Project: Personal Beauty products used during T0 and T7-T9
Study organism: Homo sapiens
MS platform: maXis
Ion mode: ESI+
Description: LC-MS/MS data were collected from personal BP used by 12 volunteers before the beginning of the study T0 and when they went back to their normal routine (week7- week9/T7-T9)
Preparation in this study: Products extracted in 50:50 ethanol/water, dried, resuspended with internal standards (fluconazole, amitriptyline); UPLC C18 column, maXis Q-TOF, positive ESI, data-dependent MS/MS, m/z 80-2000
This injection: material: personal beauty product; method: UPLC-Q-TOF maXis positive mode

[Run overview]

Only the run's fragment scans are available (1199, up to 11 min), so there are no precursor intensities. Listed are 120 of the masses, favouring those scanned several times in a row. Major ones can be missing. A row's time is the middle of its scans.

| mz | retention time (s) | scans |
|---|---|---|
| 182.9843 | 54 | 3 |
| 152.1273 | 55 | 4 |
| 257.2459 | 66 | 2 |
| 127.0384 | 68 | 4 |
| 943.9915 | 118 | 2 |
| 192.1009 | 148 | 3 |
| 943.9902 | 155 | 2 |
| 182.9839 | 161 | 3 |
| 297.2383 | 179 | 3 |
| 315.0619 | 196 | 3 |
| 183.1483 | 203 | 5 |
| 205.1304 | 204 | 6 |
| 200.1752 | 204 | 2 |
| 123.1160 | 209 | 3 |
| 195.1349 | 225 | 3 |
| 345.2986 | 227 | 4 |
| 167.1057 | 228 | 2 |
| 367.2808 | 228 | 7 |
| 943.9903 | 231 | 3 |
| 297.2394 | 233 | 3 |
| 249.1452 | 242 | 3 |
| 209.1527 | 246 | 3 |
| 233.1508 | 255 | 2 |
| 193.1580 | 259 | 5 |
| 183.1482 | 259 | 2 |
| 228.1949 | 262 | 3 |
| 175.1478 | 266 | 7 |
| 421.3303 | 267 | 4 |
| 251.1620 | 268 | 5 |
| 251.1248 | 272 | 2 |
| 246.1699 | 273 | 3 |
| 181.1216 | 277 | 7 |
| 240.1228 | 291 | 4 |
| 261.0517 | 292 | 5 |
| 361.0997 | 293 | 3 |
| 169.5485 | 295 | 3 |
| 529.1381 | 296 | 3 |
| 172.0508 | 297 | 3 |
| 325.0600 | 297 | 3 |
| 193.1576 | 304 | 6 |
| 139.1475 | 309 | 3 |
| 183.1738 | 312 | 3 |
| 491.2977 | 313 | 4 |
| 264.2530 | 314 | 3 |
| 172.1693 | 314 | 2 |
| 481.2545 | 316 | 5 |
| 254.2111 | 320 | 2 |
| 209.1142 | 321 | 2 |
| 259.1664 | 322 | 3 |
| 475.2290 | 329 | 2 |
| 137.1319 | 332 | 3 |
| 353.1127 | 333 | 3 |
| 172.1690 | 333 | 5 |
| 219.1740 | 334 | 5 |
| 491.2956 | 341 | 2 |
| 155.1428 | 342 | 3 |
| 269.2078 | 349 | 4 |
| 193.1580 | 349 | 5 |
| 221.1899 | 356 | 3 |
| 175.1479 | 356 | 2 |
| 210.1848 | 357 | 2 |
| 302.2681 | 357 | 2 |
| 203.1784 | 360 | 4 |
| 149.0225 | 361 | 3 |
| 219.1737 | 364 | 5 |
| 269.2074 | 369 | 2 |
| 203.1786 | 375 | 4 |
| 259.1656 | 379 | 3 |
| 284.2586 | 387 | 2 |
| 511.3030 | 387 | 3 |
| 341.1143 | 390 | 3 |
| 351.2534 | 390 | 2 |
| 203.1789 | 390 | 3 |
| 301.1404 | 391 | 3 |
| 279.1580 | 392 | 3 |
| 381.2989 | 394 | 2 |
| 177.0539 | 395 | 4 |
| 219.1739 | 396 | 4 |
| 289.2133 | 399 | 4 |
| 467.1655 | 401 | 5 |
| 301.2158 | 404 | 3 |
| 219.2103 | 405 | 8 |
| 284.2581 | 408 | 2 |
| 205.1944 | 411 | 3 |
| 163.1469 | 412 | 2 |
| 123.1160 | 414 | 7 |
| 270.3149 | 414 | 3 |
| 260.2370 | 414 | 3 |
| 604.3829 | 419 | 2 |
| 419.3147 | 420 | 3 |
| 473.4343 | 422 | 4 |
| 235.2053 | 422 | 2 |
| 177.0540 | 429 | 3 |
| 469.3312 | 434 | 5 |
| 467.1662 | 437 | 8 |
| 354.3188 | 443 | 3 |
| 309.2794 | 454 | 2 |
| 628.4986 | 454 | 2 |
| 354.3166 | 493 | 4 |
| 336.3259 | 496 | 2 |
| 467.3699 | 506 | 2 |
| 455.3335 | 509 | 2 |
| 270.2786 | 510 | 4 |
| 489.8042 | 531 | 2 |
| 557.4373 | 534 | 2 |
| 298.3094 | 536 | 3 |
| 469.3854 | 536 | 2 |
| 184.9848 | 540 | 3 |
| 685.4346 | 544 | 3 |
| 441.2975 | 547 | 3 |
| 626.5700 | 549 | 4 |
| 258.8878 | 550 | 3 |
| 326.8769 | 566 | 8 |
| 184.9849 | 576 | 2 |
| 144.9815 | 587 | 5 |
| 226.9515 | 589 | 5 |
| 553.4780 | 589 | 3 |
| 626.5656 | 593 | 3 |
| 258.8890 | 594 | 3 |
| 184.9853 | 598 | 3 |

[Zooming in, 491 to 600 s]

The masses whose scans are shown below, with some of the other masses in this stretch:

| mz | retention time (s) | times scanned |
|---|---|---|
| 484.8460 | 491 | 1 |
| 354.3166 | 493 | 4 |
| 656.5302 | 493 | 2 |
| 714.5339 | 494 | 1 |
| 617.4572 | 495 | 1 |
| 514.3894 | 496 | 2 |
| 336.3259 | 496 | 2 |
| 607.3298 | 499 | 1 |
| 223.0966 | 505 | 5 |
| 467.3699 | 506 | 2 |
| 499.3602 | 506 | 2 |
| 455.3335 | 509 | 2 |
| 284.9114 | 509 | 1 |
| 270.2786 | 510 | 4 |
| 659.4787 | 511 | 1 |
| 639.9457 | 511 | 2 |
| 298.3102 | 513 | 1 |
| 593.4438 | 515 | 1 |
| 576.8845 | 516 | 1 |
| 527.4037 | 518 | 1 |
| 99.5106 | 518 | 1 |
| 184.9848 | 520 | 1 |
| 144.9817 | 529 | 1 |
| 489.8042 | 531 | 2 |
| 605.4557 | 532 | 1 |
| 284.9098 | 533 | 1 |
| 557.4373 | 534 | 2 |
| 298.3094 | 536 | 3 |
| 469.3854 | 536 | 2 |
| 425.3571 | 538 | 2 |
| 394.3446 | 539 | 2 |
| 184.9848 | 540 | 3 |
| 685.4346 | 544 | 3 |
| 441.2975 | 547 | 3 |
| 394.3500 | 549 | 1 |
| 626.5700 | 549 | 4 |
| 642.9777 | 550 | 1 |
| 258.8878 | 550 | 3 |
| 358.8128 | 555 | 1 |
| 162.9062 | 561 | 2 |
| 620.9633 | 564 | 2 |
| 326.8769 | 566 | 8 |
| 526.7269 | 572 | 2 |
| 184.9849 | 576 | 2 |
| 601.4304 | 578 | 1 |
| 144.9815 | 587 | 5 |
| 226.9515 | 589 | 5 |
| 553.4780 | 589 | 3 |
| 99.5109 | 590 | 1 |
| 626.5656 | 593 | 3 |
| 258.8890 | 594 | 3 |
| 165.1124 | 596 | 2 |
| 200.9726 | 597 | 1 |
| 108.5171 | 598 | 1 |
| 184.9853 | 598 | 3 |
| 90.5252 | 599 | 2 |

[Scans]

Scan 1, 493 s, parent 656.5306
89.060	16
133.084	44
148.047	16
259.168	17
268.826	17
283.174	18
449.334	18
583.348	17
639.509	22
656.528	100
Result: Tentative composition C34H74NO10+. This scan alone may not settle the call.

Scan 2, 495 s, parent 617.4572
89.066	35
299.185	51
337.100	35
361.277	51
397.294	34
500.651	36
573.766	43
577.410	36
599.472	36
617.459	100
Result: Tentative composition C32H66NaO9+. This ion alone may not settle the call. Some main peaks are unassigned, so the spectrum may be mixed.

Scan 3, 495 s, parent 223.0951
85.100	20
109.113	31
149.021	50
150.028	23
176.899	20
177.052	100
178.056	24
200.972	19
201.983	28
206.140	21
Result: Ion formula C12H15O4+; adduct and structure open. This scan alone may not settle the call. Some main peaks are unassigned, so the spectrum may be mixed.

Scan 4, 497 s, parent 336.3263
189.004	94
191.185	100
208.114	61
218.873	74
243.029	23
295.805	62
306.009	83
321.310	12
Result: Tentative composition C22H42NO+. This scan alone may not settle the call. Some main peaks are unassigned, so the spectrum may be mixed.

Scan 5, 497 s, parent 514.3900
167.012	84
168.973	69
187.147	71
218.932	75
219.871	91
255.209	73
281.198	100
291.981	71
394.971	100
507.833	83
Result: Tentative composition C32H52NO4+. This scan alone may not settle the call. Some main peaks are unassigned, so the spectrum may be mixed.

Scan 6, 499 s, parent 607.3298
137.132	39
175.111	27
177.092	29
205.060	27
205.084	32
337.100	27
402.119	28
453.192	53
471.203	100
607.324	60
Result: Fragments with one fitting formula: 137.132 C10H17+.

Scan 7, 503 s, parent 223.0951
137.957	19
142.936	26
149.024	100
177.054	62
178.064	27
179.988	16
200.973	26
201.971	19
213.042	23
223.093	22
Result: Tentative composition C12H15O4+. (p = 0.63).
Chance of each structure for C12H14O4 [M+H]+: Diethyl phthalate, CCOC(=O)c1ccccc1C(=O)OCC (43%); none of these (57%)
Fragment ions: 149.024: C8H5O3+ (loss of C4H10O); 177.054: C10H9O3+ (loss of C2H6O)

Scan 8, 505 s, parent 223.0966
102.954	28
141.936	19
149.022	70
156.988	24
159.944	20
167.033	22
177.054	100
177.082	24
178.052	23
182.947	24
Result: Likely formula C12H14O4 ([M+H]+, ion C12H15O4+). Some main peaks are unassigned, so the spectrum may be mixed.

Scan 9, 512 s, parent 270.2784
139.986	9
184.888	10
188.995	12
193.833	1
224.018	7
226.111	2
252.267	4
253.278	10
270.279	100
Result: Tentative composition C17H36NO+. This scan alone may not settle the call.

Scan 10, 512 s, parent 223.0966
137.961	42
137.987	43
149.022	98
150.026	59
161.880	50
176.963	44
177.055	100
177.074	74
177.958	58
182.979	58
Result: Likely formula C12H14O4 ([M+H]+, ion C12H15O4+). Some main peaks are unassigned, so the spectrum may be mixed.

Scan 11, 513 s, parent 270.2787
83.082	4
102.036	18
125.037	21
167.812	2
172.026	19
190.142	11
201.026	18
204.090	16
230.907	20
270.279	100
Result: Tentative composition C17H36NO+. This scan alone may not settle the call.

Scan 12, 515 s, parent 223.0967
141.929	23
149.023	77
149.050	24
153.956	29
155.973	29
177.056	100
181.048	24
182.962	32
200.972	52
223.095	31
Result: Likely formula C12H14O4 ([M+H]+, ion C12H15O4+). Some main peaks are unassigned, so the spectrum may be mixed.

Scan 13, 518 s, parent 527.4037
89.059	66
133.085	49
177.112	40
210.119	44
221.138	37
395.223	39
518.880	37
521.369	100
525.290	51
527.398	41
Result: Fragments with one fitting formula: 89.059 C4H9O2+. Commonly read as 89.059 (polyethylene glycol unit), though other structures fit.

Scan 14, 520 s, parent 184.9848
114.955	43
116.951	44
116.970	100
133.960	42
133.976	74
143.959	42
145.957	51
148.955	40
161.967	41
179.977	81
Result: Reads as inorganic or metal-containing ion. This scan alone may not settle the call. (p = 0.76)

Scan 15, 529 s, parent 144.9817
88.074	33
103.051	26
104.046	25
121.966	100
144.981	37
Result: Tentative composition C2H7ClO3P+. Some main peaks are unassigned, so the spectrum may be mixed.

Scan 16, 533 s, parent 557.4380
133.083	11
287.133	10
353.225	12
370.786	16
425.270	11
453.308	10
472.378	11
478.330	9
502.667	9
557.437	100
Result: Tentative composition C30H62NaO7+. This ion alone may not settle the call.

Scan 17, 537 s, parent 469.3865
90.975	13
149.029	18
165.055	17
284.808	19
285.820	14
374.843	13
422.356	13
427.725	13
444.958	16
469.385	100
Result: Tentative composition C26H54NaO5+. This ion alone may not settle the call. Some main peaks are unassigned, so the spectrum may be mixed.

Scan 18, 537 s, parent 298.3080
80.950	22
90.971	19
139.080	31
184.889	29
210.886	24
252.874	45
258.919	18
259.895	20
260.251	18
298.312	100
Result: Tentative composition C19H40NO+. This scan alone may not settle the call. Some main peaks are unassigned, so the spectrum may be mixed.

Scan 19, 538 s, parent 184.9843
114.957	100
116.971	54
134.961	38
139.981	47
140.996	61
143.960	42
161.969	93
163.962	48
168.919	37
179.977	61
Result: Reads as inorganic or metal-containing ion. This scan alone may not settle the call. (p = 0.74)

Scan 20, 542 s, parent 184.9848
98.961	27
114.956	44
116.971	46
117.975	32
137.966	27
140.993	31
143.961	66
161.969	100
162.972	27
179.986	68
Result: Reads as inorganic or metal-containing ion. This scan alone may not settle the call. (p = 0.74)

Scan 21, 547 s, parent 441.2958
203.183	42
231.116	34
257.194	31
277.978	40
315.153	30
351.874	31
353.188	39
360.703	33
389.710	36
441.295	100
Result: Tentative composition C26H42NaO4+. This ion alone may not settle the call. Some main peaks are unassigned, so the spectrum may be mixed.

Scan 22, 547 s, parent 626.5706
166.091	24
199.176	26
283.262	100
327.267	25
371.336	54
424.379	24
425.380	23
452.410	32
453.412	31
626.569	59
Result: Tentative composition C38H76NO5+. Some main peaks are unassigned, so the spectrum may be mixed.

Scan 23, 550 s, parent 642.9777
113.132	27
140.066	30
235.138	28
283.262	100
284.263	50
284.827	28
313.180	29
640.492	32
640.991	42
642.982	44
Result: Fragments with one fitting formula: 113.132 C8H17+.

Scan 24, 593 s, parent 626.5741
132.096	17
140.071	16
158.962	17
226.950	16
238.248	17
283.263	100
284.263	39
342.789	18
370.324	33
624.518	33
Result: Tentative composition C38H76NO5+. Some main peaks are unassigned, so the spectrum may be mixed.

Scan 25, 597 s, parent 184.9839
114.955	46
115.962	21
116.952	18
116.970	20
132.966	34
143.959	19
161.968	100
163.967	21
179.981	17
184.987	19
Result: Reads as inorganic or metal-containing ion. (p = 0.80)

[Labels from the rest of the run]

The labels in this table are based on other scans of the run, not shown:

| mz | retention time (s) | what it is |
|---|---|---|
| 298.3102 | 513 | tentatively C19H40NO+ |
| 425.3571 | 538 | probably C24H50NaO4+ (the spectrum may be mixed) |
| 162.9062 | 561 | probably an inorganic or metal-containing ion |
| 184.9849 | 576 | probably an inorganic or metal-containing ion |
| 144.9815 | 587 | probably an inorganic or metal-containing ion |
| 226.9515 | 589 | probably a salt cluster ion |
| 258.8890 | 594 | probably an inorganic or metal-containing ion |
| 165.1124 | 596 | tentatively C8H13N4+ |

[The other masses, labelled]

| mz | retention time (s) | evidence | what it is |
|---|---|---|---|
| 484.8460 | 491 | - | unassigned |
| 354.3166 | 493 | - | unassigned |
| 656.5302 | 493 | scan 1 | tentatively C34H74NO10+ |
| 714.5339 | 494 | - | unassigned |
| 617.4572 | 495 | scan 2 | tentatively C32H66NaO9+ (the spectrum may be mixed) |
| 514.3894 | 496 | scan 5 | tentatively C32H52NO4+ (the spectrum may be mixed) |
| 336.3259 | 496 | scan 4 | tentatively C22H42NO+ (the spectrum may be mixed) |
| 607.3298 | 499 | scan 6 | unassigned |
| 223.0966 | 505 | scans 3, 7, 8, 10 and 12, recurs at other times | probably C12H14O4 [M+H]+ (the spectrum may be mixed) (perhaps background, or a peak's tail) |
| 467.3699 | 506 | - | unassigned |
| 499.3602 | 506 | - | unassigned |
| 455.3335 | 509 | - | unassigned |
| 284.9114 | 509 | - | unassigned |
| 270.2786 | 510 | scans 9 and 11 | tentatively C17H36NO+ |
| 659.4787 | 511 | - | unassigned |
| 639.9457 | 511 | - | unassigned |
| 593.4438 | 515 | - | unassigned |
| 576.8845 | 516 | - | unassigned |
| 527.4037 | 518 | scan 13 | unassigned |
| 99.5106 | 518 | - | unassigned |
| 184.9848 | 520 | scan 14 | probably an inorganic or metal-containing ion |
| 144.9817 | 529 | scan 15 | tentatively C2H7ClO3P+ (the spectrum may be mixed) |
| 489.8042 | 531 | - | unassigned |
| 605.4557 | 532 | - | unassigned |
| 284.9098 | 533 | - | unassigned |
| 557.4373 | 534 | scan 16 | tentatively C30H62NaO7+ |
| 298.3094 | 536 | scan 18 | tentatively C19H40NO+ (the spectrum may be mixed) |
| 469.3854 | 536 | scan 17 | tentatively C26H54NaO5+ (the spectrum may be mixed) |
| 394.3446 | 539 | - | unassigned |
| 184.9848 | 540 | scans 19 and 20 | probably an inorganic or metal-containing ion |
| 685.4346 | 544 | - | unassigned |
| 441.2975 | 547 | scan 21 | tentatively C26H42NaO4+ (the spectrum may be mixed) |
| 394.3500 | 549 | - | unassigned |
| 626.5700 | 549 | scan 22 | tentatively C38H76NO5+ (the spectrum may be mixed) |
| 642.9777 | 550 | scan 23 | unassigned |
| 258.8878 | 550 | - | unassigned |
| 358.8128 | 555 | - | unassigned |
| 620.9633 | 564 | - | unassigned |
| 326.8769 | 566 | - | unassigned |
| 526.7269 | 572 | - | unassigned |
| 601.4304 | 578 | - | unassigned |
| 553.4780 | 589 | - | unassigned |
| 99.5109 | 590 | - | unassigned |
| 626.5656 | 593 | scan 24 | tentatively C38H76NO5+ (the spectrum may be mixed) |
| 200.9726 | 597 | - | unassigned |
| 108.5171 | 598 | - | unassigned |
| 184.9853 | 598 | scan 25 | probably an inorganic or metal-containing ion |
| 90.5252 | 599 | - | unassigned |